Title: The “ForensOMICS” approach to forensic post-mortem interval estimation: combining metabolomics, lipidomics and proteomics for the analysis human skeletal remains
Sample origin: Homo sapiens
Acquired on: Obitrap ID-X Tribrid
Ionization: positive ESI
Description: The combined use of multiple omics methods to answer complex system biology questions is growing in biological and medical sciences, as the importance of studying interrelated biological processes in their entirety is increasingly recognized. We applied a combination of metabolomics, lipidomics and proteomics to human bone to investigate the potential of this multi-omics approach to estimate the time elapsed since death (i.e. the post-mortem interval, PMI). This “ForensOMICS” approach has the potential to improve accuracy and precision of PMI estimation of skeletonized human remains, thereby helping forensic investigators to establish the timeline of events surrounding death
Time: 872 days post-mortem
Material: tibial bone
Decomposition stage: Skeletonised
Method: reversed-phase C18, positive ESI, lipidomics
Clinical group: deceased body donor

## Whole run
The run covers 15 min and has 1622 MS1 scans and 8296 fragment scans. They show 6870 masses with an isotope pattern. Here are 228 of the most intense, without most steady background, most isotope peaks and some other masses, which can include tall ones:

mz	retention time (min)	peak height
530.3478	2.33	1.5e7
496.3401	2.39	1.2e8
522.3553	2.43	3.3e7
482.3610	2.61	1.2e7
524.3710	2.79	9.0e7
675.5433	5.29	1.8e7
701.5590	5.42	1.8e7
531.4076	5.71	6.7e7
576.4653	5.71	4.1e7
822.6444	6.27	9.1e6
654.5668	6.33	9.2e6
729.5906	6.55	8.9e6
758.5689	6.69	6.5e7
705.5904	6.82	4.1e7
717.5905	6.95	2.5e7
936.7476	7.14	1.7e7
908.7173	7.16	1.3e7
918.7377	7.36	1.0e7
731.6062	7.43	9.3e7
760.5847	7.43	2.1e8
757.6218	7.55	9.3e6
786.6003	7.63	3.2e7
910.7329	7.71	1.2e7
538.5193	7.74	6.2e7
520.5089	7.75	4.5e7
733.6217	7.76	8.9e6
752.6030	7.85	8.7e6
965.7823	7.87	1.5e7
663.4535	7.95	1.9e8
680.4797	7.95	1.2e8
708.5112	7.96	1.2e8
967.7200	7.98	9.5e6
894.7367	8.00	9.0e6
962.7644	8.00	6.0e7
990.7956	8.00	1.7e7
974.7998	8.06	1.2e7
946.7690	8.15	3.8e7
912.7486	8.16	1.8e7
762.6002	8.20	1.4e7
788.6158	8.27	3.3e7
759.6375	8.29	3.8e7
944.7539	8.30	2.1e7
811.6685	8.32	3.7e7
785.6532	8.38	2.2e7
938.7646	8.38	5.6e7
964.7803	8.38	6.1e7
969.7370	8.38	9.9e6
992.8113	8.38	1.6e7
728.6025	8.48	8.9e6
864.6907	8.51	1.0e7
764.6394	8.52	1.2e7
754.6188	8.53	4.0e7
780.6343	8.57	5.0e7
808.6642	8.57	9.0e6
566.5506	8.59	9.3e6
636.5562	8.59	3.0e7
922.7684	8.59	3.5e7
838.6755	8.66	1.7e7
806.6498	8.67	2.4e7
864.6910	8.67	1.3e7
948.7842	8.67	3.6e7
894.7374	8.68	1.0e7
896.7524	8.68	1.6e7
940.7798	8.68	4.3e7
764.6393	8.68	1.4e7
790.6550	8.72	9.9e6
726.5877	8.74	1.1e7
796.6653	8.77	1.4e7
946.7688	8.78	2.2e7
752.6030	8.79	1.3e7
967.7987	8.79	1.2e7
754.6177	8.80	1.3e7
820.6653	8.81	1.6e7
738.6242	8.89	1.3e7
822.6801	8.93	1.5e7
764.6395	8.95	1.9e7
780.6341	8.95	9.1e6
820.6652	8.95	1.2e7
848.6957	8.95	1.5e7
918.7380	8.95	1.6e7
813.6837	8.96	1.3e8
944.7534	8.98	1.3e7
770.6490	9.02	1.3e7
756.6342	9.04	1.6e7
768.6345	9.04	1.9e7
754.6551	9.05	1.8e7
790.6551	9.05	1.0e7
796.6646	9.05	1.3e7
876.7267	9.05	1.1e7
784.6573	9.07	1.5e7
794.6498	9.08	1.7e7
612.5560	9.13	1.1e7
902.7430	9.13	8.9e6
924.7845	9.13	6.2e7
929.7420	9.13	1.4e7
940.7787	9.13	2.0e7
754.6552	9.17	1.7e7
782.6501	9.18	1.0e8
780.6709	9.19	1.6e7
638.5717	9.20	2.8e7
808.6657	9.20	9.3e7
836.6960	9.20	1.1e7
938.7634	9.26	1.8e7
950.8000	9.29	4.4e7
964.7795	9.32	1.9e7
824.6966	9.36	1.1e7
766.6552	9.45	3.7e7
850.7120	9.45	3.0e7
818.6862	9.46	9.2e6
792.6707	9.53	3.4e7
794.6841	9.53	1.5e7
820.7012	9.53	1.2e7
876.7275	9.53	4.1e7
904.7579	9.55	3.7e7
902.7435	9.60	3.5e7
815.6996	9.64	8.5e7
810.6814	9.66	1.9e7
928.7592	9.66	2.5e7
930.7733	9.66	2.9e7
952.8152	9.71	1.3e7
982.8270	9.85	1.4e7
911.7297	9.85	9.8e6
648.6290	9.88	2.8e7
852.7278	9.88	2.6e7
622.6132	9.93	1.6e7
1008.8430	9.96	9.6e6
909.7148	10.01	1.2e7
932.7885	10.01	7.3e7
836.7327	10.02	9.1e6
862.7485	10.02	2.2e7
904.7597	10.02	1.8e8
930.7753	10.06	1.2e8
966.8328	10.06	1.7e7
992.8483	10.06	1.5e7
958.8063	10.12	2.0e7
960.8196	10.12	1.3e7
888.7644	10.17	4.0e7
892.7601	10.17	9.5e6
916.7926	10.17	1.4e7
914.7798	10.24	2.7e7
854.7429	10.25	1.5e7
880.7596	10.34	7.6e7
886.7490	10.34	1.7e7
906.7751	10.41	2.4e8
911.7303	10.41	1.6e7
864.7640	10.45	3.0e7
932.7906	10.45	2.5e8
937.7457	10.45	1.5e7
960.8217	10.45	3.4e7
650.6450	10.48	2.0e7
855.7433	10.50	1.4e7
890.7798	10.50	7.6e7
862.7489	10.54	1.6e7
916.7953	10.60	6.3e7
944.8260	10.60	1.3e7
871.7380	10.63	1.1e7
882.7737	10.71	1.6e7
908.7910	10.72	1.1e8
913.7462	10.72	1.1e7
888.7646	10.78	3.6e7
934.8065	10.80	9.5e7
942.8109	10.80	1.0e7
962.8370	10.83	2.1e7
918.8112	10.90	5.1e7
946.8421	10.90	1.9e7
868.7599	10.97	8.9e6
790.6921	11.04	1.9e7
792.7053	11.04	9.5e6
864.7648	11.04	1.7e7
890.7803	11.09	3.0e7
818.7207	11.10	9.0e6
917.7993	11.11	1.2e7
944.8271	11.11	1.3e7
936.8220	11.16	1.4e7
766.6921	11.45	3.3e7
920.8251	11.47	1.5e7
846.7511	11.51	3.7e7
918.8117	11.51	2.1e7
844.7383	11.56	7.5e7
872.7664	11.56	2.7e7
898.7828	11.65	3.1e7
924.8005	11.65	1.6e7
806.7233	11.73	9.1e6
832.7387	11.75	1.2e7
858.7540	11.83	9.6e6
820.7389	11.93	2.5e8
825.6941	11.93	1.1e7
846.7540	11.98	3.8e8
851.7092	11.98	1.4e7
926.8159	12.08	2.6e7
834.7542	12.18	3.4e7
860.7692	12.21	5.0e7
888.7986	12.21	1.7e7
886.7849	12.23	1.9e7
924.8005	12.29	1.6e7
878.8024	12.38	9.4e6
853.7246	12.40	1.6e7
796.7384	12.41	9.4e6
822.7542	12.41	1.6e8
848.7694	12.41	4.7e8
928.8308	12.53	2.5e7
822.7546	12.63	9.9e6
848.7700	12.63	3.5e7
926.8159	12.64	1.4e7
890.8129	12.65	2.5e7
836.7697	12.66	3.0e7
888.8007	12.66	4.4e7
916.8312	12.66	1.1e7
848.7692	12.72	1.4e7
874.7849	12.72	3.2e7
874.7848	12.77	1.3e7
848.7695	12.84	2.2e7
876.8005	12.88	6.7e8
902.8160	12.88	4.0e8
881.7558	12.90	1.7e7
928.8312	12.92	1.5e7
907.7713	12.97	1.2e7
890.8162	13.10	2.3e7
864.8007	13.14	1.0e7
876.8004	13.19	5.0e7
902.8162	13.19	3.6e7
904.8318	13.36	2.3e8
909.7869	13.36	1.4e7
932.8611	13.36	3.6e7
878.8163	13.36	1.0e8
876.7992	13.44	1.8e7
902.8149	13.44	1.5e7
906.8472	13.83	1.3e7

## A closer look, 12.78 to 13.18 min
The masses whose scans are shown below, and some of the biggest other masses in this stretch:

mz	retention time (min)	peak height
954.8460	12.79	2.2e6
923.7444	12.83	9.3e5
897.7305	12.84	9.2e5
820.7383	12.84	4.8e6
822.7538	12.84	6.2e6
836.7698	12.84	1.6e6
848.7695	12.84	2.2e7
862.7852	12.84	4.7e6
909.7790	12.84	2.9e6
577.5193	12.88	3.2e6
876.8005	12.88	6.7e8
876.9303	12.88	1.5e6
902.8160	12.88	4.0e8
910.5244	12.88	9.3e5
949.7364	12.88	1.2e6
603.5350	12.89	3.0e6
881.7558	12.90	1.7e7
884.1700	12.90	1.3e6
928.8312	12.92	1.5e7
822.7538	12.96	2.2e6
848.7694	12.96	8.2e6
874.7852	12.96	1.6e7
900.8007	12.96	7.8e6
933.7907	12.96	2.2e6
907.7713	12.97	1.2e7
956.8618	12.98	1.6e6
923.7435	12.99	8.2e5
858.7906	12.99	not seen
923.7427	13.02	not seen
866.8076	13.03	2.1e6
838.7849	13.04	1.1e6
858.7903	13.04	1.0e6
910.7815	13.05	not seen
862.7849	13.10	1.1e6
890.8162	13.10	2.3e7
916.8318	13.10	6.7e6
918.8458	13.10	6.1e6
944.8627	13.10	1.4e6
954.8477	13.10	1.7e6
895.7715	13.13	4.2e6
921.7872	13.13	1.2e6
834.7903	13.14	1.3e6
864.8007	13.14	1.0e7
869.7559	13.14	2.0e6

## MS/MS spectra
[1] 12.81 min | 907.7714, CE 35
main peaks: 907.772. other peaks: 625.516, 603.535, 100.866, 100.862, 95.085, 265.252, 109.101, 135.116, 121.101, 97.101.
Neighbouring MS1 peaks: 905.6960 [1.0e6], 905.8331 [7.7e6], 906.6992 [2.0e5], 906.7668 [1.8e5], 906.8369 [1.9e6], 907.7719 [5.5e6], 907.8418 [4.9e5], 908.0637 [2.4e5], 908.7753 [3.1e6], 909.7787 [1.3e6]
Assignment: Likely formula C57H104O6 ([M+Na]+, ion C57H104NaO6+). Class: Glycerolipids.
Peaks: m/z 907.772 C57H104NaO6+ (precursor); m/z 603.535 C39H71O4+; m/z 265.252 C18H33O+; m/z 109.101 C8H13+; m/z 97.101 C7H13+; m/z 95.085 C7H11+

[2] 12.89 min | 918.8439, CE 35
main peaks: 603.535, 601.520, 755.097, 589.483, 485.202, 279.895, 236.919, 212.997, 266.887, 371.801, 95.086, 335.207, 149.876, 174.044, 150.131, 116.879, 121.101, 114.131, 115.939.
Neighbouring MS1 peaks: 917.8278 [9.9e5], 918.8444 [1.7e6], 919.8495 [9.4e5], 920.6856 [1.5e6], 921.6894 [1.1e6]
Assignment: Tentative composition C58H112NO6+. This scan alone may not settle the call. Some main peaks are unassigned, so the spectrum may be mixed.

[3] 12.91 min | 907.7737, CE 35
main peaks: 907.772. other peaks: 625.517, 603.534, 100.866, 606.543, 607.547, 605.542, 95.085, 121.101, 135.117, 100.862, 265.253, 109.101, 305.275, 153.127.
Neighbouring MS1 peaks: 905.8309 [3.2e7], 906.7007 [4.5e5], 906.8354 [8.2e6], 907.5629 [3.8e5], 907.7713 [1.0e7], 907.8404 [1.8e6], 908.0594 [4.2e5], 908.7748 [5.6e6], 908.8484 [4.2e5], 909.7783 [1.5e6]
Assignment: Likely formula C57H104O6 ([M+Na]+, ion C57H104NaO6+). Class: Glycerolipids.
Peaks: m/z 907.772 C57H104NaO6+ (precursor); m/z 603.534 C39H71O4+; m/z 265.253 C18H33O+; m/z 153.127 C10H17O+; m/z 109.101 C8H13+; m/z 95.085 C7H11+

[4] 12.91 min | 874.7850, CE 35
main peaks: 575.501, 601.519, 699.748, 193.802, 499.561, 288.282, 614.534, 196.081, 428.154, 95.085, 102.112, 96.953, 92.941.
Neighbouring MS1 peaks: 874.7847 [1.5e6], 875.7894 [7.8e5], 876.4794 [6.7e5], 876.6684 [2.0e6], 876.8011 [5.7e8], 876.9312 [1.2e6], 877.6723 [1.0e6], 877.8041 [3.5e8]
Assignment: The ion is C55H104NO6+. Class: Glycerolipids.
Peaks: m/z 614.534 C36H72NO6+; m/z 601.519 C39H69O4+; m/z 575.501 C37H67O4+; m/z 288.282 C21H36+•; m/z 196.081 C6H14NO6+; m/z 95.085 C7H11+

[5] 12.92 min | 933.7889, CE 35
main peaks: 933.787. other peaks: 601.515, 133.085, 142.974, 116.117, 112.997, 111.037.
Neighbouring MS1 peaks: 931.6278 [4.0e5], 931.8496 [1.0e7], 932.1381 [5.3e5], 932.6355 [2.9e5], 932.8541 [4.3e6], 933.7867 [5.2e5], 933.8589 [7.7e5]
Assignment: Tentative composition C61H105O6+. This scan alone may not settle the call. The spectrum may be mixed.

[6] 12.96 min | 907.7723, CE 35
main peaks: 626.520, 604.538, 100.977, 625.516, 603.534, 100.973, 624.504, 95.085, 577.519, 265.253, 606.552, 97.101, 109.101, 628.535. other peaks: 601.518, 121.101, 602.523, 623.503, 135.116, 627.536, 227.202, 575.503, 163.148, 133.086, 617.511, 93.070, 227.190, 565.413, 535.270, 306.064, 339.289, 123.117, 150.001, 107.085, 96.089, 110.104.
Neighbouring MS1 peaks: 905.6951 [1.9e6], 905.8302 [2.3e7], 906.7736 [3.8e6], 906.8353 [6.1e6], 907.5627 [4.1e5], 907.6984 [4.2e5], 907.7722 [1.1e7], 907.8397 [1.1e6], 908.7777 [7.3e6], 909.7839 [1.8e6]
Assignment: Tentative composition C57H104NaO6+. Class: Glycerolipids.
Peaks: m/z 627.536 C41H71O4+; m/z 577.519 C37H69O4+; m/z 339.289 C21H39O3+; m/z 265.253 C18H33O+; m/z 163.148 C12H19+; m/z 123.117 C9H15+; m/z 109.101 C8H13+; m/z 107.085 C8H11+; m/z 97.101 C7H13+; m/z 95.085 C7H11+; m/z 93.070 C7H9+

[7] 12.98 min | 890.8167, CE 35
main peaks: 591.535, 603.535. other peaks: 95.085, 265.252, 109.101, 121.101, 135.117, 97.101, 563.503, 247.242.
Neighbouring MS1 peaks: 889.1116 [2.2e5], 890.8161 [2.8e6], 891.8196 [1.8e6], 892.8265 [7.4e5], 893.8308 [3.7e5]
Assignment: Lipid: TG 53:2 (C56H104O6, [M+NH4]+).
Peaks: m/z 603.535 C39H71O4+; m/z 591.535 C38H71O4+; m/z 265.252 C18H33O+; m/z 109.101 C8H13+; m/z 95.085 C7H11+

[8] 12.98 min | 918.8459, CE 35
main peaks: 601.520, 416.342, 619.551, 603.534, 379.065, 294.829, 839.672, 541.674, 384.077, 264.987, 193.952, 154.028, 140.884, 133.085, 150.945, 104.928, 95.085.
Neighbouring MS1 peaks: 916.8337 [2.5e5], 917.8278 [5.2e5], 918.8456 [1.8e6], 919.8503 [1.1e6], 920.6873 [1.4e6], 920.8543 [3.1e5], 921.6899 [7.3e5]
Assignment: Tentative composition C58H112NO6+.

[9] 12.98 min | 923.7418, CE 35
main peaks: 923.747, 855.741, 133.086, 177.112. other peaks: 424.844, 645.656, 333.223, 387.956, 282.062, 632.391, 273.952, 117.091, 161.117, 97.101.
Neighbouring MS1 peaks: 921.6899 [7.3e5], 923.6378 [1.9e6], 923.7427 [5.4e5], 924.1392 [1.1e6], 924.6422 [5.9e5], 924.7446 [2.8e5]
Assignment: Comes out with scan 1, and together they fit one molecule, C57H104O6, as [M+Na]+ there and [M+K]+ here. So this ion is probably C57H104KO6+.
Peaks: m/z 923.747 C57H104KO6+ (precursor); m/z 855.741 C55H99O6+ loss of C2H5K; m/z 645.656 C44H85O2+; m/z 161.117 C8H17O3+; m/z 117.091 C6H13O2+; m/z 97.101 C7H13+

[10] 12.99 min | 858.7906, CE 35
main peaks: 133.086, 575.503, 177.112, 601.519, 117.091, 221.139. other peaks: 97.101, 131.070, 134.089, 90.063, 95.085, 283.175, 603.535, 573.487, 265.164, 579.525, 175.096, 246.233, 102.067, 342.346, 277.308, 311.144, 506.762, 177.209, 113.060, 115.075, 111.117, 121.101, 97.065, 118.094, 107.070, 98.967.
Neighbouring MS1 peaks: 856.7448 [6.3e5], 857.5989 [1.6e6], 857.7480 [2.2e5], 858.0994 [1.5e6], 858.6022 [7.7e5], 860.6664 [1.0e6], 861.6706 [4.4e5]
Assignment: Tentative composition C55H104NO5+.
Peaks: m/z 603.535 C39H71O4+; m/z 601.519 C39H69O4+; m/z 575.503 C37H67O4+; m/z 573.487 C37H65O4+; m/z 175.096 C8H15O4+; m/z 131.070 C6H11O3+; m/z 117.091 C6H13O2+; m/z 115.075 C6H11O2+; m/z 113.060 C6H9O2+; m/z 111.117 C8H15+; m/z 97.101 C7H13+; m/z 97.065 C6H9O+; m/z 95.085 C7H11+

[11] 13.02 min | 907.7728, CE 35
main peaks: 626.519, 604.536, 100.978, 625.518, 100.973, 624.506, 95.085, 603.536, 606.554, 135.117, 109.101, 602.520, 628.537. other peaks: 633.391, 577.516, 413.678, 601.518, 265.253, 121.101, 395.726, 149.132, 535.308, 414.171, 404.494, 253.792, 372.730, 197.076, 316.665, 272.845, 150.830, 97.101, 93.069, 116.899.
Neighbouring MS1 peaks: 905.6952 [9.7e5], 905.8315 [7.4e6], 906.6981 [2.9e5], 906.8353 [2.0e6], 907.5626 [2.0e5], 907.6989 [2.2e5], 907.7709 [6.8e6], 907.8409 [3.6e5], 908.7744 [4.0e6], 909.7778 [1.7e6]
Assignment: Tentative composition C57H104NaO6+. Class: Glycerolipids.
Peaks: m/z 624.506 C39H69NaO4+•; m/z 603.536 C39H71O4+; m/z 265.253 C18H33O+; m/z 149.132 C11H17+; m/z 109.101 C8H13+; m/z 97.101 C7H13+; m/z 95.085 C7H11+; m/z 93.069 C7H9+

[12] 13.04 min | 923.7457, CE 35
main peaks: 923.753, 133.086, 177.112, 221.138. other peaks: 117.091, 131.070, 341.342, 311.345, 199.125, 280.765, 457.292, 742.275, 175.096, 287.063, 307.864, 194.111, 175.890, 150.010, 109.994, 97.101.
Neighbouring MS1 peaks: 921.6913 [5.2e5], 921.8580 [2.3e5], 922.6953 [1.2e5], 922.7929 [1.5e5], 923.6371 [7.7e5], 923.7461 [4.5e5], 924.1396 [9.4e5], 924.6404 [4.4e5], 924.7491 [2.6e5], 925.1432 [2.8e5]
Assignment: This mass peaks at the same time as that of scan 1, and the two masses fit one molecule, C57H104O6, as [M+Na]+ there and [M+K]+ here. From this scan alone: By mass alone: 117.091 C6H13O2+, 97.101 C7H13+. No confident formula. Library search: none. The spectrum may be mixed.

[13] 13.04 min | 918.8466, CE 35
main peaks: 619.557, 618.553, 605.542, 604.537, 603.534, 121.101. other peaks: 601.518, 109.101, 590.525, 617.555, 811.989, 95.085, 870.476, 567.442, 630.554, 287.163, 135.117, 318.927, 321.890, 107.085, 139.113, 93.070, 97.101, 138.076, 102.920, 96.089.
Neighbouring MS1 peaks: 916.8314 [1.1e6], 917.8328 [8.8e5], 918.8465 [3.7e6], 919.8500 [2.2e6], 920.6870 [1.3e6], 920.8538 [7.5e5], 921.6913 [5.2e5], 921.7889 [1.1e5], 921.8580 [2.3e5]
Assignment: The ion is C58H112NO6+.

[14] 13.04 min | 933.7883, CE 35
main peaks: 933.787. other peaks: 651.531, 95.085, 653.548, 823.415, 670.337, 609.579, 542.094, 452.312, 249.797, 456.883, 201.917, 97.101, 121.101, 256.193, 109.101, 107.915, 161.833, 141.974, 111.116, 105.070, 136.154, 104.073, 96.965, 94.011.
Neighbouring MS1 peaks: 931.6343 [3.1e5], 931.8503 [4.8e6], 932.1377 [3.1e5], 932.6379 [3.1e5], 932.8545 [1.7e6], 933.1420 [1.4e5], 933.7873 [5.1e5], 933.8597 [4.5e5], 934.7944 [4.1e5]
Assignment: Tentative composition C61H105O6+. This scan alone may not settle the call. The spectrum may be mixed.

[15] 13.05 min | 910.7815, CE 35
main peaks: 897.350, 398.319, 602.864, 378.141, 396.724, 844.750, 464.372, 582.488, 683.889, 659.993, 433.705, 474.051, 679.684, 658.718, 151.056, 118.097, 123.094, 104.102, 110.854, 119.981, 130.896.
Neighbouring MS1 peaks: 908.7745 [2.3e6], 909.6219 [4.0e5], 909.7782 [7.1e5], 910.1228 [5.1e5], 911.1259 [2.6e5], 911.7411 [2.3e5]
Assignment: Tentative composition C56H105NNaO6+. This ion alone may not settle the call. Some main peaks are unassigned, so the spectrum may be mixed.

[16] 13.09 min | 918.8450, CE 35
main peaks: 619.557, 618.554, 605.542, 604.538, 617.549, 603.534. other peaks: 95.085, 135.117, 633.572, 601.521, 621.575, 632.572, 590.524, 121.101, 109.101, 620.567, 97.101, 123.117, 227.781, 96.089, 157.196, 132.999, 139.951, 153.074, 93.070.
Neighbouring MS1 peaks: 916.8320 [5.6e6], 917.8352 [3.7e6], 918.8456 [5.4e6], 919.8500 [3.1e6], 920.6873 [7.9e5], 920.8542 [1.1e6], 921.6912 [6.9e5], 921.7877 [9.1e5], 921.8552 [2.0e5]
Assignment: The ion is C58H112NO6+.

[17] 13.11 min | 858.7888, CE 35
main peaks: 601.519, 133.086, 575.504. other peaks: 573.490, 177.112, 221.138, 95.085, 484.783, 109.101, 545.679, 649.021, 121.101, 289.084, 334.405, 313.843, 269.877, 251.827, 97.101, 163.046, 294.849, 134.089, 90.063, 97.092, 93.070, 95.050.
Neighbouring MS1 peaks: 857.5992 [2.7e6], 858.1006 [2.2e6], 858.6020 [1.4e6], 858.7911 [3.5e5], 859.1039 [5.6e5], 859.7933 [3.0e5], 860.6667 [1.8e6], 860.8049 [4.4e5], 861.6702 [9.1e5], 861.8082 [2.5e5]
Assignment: Tentative composition C55H104NO5+. The spectrum may be mixed.
Peaks: m/z 601.519 C39H69O4+; m/z 575.504 C37H67O4+; m/z 109.101 C8H13+; m/z 97.101 C7H13+; m/z 95.085 C7H11+

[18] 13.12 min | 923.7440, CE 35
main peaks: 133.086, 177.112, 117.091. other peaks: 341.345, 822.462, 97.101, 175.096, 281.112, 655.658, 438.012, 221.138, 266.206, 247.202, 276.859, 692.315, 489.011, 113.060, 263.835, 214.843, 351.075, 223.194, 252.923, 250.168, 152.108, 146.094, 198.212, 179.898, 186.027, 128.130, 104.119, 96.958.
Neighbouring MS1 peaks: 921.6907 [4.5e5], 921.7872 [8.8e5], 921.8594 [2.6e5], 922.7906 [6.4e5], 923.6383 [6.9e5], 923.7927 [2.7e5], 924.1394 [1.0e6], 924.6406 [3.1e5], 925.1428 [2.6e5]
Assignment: Tentative composition C57H104KO6+.
Peaks: m/z 655.658 C42H87O4+; m/z 175.096 C8H15O4+; m/z 117.091 C6H13O2+; m/z 113.060 C6H9O2+; m/z 97.101 C7H13+

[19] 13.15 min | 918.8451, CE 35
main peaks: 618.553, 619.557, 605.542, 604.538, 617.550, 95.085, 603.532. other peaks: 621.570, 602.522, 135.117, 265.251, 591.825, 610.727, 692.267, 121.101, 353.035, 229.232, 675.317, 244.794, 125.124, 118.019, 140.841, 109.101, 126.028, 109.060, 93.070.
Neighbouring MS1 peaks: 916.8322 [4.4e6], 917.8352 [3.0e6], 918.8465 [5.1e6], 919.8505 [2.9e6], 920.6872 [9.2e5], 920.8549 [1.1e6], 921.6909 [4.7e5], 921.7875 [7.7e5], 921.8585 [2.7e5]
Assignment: The ion is C58H112NO6+.

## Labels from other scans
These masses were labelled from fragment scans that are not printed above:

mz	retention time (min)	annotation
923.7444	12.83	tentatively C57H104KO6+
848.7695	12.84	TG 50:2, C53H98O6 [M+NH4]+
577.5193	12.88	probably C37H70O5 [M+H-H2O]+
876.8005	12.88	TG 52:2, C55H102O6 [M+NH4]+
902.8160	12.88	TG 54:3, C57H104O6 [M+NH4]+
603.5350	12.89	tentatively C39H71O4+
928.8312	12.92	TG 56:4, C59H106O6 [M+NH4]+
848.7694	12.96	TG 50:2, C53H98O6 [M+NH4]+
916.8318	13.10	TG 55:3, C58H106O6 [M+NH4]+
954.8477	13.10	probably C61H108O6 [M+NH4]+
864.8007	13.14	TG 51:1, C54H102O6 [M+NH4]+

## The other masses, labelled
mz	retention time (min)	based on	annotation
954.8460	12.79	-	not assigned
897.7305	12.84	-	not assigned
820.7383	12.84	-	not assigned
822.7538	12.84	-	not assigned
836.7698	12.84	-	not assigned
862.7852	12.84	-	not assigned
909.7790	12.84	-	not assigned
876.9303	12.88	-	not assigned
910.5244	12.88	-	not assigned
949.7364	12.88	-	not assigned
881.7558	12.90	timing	probably [M+Na]+ of the molecule that gives 876.8005 (TG 52:2)
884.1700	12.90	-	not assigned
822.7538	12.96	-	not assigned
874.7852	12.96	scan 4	C55H104NO6+
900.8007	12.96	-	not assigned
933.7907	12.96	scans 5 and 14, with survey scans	probably an isotope peak of 932.7894, and not the ion that its scan alone suggests
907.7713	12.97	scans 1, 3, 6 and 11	probably C57H104O6 [M+Na]+
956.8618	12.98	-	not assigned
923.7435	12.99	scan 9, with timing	probably [M+K]+ of the molecule that gives 907.7713 (C57H104O6)
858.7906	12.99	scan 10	tentatively C55H104NO5+ (not in the survey scan, so doubtful)
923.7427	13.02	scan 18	tentatively C57H104KO6+ (not in the survey scan, so doubtful)
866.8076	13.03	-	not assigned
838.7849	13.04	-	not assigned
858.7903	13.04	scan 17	tentatively C55H104NO5+ (the spectrum may be mixed)
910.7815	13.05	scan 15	tentatively C56H105NNaO6+ (the spectrum may be mixed) (not in the survey scan, so doubtful)
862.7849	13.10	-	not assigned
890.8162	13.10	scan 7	TG 53:2, C56H104O6 [M+NH4]+
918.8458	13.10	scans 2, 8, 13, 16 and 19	tentatively C58H112NO6+ (the spectrum may be mixed)
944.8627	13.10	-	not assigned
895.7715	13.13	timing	probably [M+Na]+ of the molecule that gives 890.8162 (TG 53:2)
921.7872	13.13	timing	probably [M+Na]+ of the molecule that gives 916.8318 (TG 55:3)
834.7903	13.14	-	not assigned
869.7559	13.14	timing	probably [M+Na]+ of the molecule that gives 864.8007 (TG 51:1)

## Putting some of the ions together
- At 12.88 min, 2 masses probably come from one molecule, TG 52:2 (C55H102O6): 876.8005 [M+NH4]+ and 881.7558 [M+Na]+.
- At 12.97 min, 2 masses probably come from one molecule, C57H104O6: 907.7713 [M+Na]+ and 923.7435 [M+K]+.
- At 13.10 min, 2 masses probably come from one molecule, TG 53:2 (C56H104O6): 890.8162 [M+NH4]+ and 895.7715 [M+Na]+.
- At 13.10 min, 2 masses probably come from one molecule, TG 55:3 (C58H106O6): 916.8318 [M+NH4]+ and 921.7872 [M+Na]+.
- At 13.14 min, 2 masses probably come from one molecule, TG 51:1 (C54H102O6): 864.8007 [M+NH4]+ and 869.7559 [M+Na]+.